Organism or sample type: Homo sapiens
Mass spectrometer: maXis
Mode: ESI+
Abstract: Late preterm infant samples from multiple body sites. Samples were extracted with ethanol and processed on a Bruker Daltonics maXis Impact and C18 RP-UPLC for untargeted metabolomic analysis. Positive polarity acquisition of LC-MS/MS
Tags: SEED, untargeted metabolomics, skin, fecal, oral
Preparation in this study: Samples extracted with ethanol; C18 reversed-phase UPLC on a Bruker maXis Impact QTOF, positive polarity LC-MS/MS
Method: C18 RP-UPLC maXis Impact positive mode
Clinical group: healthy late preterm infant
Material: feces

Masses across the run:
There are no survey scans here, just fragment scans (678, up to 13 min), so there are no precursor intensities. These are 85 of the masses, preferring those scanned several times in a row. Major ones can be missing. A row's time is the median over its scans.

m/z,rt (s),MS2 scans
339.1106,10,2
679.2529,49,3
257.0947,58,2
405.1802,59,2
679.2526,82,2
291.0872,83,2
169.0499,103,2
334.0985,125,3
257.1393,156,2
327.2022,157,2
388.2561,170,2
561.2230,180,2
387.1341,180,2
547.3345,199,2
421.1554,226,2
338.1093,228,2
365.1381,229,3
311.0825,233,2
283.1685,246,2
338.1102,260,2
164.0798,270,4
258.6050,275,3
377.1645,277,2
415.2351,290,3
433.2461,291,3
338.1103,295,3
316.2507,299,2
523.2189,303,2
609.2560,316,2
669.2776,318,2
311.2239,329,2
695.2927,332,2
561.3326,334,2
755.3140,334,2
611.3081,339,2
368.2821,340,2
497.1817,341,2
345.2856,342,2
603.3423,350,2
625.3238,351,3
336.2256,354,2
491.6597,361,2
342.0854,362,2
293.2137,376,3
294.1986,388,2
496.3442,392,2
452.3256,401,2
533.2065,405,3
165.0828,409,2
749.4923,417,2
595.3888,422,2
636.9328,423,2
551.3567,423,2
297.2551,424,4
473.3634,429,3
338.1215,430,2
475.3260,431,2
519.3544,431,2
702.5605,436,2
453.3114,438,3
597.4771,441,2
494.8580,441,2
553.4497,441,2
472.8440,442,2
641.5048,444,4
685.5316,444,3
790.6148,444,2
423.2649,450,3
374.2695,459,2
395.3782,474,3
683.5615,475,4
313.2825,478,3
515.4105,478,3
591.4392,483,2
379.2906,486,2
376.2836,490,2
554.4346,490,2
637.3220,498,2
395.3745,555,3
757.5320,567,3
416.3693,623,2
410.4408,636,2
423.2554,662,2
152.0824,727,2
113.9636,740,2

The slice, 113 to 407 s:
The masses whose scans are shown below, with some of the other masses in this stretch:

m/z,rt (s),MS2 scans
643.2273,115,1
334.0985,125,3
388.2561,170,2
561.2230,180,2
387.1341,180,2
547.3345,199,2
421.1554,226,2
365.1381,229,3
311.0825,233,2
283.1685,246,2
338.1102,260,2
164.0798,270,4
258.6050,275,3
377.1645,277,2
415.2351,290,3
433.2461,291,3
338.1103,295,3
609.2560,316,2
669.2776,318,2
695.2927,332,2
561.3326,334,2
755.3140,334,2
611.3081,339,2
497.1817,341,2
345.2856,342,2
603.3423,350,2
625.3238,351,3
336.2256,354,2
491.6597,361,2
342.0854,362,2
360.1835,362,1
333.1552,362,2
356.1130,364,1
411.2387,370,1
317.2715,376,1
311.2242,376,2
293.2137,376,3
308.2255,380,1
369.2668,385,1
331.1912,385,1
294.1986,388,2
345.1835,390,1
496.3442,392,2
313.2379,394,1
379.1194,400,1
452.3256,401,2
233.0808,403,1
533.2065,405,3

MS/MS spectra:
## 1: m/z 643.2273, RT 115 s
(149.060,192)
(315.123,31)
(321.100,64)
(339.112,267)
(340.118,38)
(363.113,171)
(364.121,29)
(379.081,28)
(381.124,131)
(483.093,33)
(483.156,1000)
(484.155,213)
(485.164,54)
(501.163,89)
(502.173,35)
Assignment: Formula: undetermined. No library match.

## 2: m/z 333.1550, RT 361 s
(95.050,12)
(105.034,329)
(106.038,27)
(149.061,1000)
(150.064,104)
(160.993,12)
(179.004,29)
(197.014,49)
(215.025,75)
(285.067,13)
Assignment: [M+NH4]+ of C18H18O5; best candidate, uncertain: Diethylene glycol dibenzoate, O=C(OCCOCCOC(=O)c1ccccc1)c1ccccc1. What was isolated is the M+1 isotope of that ion.

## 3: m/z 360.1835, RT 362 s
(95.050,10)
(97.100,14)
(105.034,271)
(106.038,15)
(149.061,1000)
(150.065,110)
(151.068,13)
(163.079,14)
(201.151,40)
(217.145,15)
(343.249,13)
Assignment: Peaks explained: 149.061 C9H9O2+, 105.034 C7H5O+. Tentative composition C20H26NO5+.

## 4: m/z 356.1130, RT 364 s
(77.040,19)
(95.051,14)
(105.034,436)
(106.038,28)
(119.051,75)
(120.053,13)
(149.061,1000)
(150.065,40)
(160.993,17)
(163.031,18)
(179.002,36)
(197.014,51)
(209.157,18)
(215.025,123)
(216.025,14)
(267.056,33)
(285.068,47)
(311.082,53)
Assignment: Formula: undetermined. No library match.

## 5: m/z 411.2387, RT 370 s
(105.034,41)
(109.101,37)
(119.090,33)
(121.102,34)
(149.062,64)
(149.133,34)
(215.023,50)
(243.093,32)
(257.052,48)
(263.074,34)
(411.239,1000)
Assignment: Tentative composition C20H36NaO7+. Another ion of the same compound would help confirm this.

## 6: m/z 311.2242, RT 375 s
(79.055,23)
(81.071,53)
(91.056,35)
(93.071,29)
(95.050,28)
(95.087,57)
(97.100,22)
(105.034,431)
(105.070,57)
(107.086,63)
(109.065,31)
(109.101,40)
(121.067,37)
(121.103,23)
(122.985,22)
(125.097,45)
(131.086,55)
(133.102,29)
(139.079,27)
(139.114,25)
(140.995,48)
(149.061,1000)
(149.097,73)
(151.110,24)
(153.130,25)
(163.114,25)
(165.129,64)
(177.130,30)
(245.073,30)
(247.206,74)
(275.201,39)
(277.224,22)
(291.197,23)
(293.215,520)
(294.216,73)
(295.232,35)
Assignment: Neutral losses: H2O to 293.215. Fragments: 293.215 C18H29O3+, 247.206 C17H27O+, 149.061 C9H9O2+, 105.034 C7H5O+. C18H31O4+; most likely C18H30O4 as [M+H]+. No structure assigned.

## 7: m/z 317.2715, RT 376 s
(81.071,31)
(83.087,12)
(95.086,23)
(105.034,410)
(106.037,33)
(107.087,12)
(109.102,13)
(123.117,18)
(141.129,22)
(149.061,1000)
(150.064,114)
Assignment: C18H37O4+; most likely C18H36O4 as [M+H]+. No structure assigned.

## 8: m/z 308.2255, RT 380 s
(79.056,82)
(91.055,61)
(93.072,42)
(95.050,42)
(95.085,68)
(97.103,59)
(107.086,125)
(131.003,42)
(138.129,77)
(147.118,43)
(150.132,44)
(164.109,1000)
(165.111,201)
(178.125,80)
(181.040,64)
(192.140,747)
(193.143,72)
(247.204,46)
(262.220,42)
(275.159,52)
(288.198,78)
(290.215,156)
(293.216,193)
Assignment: Neutral losses: H2O to 290.215. Tentative composition C18H30NO3+. This scan alone may not settle the call.

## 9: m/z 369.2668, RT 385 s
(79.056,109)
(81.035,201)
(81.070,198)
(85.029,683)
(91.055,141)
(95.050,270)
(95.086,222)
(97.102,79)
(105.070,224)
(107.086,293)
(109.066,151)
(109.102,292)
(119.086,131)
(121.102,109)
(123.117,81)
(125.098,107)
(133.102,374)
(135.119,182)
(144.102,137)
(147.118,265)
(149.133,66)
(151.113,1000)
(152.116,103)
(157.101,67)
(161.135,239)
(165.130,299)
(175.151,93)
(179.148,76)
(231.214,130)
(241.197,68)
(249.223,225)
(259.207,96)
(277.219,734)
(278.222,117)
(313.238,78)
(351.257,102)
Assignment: Neutral losses: H2O to 351.257. Fragment formulas: 277.219 C18H29O2+, 151.113 C10H15O+. Probably MG 18:3;O, C21H36O5, as [M+H]+.

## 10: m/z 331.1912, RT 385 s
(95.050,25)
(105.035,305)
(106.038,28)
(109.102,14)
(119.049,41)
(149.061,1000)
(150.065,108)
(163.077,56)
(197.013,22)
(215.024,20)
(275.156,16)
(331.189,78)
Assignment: Fragments: 163.077 C10H11O2+, 149.061 C9H9O2+, 105.035 C7H5O+. [M+Na]+ of C18H28O4; best candidate, uncertain: 2-(2-heptoxyethoxy)ethyl benzoate, CCCCCCCOCCOCCOC(=O)c1ccccc1.
Possible structures for C18H28O4 [M+Na]+ (probability):
- 0.58 2-(2-heptoxyethoxy)ethyl benzoate, CCCCCCCOCCOCCOC(=O)c1ccccc1
- 0.42 not listed

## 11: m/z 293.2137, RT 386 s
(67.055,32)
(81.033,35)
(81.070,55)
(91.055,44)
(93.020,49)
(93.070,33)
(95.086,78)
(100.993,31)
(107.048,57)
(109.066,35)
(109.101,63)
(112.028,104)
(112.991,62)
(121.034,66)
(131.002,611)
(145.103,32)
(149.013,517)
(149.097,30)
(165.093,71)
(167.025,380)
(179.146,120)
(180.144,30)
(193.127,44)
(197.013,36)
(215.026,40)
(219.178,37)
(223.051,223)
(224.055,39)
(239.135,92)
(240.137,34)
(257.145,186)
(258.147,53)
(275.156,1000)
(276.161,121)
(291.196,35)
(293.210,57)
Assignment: Appears at about the same time as scan 6, and together they fit one molecule, C18H30O4, as [M+H]+ there and [M+H-H2O]+ here. The ion is then C18H29O3+.

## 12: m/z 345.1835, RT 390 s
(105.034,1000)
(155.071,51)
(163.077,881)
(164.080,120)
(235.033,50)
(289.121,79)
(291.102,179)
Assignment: Tentative composition C15H31NaO5P+. Likely class: Organic phosphonic acids and derivatives. This scan alone may not settle the call.
Possible structures for C15H31O5P [M+Na]+ (probability):
- 0.29 butyl 3-dibutoxyphosphorylpropanoate, CCCCOC(=O)CCP(=O)(OCCCC)OCCCC
- 0.04 butyl 2-dibutoxyphosphorylpropanoate, CCCCOC(=O)C(C)P(=O)(OCCCC)OCCCC
- 0.67 not listed

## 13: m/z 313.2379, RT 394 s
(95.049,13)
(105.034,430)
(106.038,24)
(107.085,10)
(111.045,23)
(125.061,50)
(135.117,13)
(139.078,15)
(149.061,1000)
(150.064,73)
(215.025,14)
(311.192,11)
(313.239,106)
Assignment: Ranked ion formulas (unconfirmed): C18H33O4+, score 0.79. The first would be C18H32O4 as [M+H]+. Assuming C18H33O4+: assigned product ions: 149.061 C9H9O2+, 125.061 C7H9O2+, 105.034 C7H5O+. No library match.

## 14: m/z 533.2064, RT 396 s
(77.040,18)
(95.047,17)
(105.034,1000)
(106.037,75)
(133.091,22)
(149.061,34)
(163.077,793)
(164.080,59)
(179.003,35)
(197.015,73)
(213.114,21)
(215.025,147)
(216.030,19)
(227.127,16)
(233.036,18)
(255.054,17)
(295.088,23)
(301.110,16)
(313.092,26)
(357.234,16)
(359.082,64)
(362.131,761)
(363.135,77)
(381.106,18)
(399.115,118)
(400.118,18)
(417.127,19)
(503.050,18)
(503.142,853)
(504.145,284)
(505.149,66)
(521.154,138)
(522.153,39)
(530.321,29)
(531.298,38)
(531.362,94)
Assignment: Tentative composition C26H26FN8O4+. The call may need more than this one scan.
Possible structures for C26H25FN8O4 [M+H]+ (probability):
- 0.36 C#CCN(Cc1cc2c(=O)[nH]c(C)nc2cc1C)c1ccc(C(=O)NC(CCc2nn[nH]n2)C(=O)O)c(F)c1
- 0.64 not listed

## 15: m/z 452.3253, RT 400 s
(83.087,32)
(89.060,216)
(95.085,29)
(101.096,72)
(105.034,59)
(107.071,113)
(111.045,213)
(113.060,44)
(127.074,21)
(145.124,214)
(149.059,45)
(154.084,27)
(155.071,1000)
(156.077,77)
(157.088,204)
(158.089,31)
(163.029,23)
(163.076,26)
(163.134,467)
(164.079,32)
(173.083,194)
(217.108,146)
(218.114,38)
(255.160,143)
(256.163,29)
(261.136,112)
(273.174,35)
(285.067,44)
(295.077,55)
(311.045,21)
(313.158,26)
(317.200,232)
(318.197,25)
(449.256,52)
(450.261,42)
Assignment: Assigned product ions: 163.134 C8H19O3+, 155.071 C8H11O3+. [M+NH4]+ of C22H42O8; best candidate, uncertain: Bis[2-(2-butoxyethoxy)ethyl] hexandioate, CCCCOCCOCCOC(=O)CCCCC(=O)OCCOCCOCCCC.
Possible structures for C22H42O8 [M+NH4]+ (probability):
- 0.67 Bis[2-(2-butoxyethoxy)ethyl] hexandioate, CCCCOCCOCCOC(=O)CCCCC(=O)OCCOCCOCCCC
- 0.05 bis[2-[2-(2-methylpropoxy)ethoxy]ethyl] hexanedioate, CC(C)COCCOCCOC(=O)CCCCC(=O)OCCOCCOCC(C)C
- 0.28 not listed

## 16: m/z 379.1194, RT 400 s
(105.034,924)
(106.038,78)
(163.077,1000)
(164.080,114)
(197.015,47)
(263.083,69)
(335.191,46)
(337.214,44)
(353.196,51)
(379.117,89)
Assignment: C20H20NaO6+; most likely C20H20O6 as [M+Na]+. No structure assigned. This scan alone may not settle the call.

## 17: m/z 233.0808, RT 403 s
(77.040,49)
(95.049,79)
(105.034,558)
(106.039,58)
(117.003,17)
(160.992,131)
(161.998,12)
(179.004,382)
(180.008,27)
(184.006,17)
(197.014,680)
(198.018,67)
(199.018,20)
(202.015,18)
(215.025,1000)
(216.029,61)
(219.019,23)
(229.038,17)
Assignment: Ion formula C11H14NaO4+; adduct and structure open. Another ion of the same compound would help confirm this. Much of the strong signal is not assigned to this ion.

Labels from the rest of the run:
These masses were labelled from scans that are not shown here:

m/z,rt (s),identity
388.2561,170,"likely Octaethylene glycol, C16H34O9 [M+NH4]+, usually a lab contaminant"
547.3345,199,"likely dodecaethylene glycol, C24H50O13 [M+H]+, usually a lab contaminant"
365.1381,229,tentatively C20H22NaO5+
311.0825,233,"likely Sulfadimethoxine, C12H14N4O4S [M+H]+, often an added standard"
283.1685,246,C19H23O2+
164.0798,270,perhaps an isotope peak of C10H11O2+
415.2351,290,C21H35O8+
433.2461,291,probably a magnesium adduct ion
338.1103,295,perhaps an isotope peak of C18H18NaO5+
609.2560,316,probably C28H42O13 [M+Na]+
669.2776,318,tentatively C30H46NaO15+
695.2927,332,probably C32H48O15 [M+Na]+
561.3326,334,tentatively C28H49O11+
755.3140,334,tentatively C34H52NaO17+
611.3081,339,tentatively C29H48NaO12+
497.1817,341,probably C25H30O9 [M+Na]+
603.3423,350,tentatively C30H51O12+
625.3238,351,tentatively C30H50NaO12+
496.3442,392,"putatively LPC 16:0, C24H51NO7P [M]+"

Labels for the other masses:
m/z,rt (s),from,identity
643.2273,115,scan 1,unknown
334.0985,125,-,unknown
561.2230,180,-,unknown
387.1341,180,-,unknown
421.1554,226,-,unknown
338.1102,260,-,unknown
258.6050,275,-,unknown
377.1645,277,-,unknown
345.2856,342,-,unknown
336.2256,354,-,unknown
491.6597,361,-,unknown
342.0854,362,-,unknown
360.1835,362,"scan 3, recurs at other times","tentatively C20H26NO5+ (perhaps background, or a peak's tail)"
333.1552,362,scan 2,perhaps an isotope peak of C18H22NO5+
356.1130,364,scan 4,unknown
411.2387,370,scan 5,tentatively C20H36NaO7+
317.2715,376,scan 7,probably C18H36O4 [M+H]+
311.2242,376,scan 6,probably C18H30O4 [M+H]+
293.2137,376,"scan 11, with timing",probably [M+H-H2O]+ of the molecule that gives 311.2242 (C18H30O4)
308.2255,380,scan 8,tentatively C18H30NO3+
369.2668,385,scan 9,"likely MG 18:3;O, C21H36O5 [M+H]+"
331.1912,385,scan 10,"tentatively 2-(2-heptoxyethoxy)ethyl benzoate, C18H28O4 [M+Na]+, usually a lab contaminant"
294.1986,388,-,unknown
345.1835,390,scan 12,tentatively C15H31NaO5P+
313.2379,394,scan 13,unknown
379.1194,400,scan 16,probably C20H20O6 [M+Na]+
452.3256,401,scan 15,"tentatively Bis[2-(2-butoxyethoxy)ethyl] hexandioate, C22H42O8 [M+NH4]+, usually a lab contaminant"
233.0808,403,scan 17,probably C11H14NaO4+ (the spectrum may be mixed)
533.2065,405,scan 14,tentatively C26H26FN8O4+

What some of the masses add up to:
- At 376 s, 2 masses probably come from one molecule, C18H30O4: 311.2242 [M+H]+ and 293.2137 [M+H-H2O]+.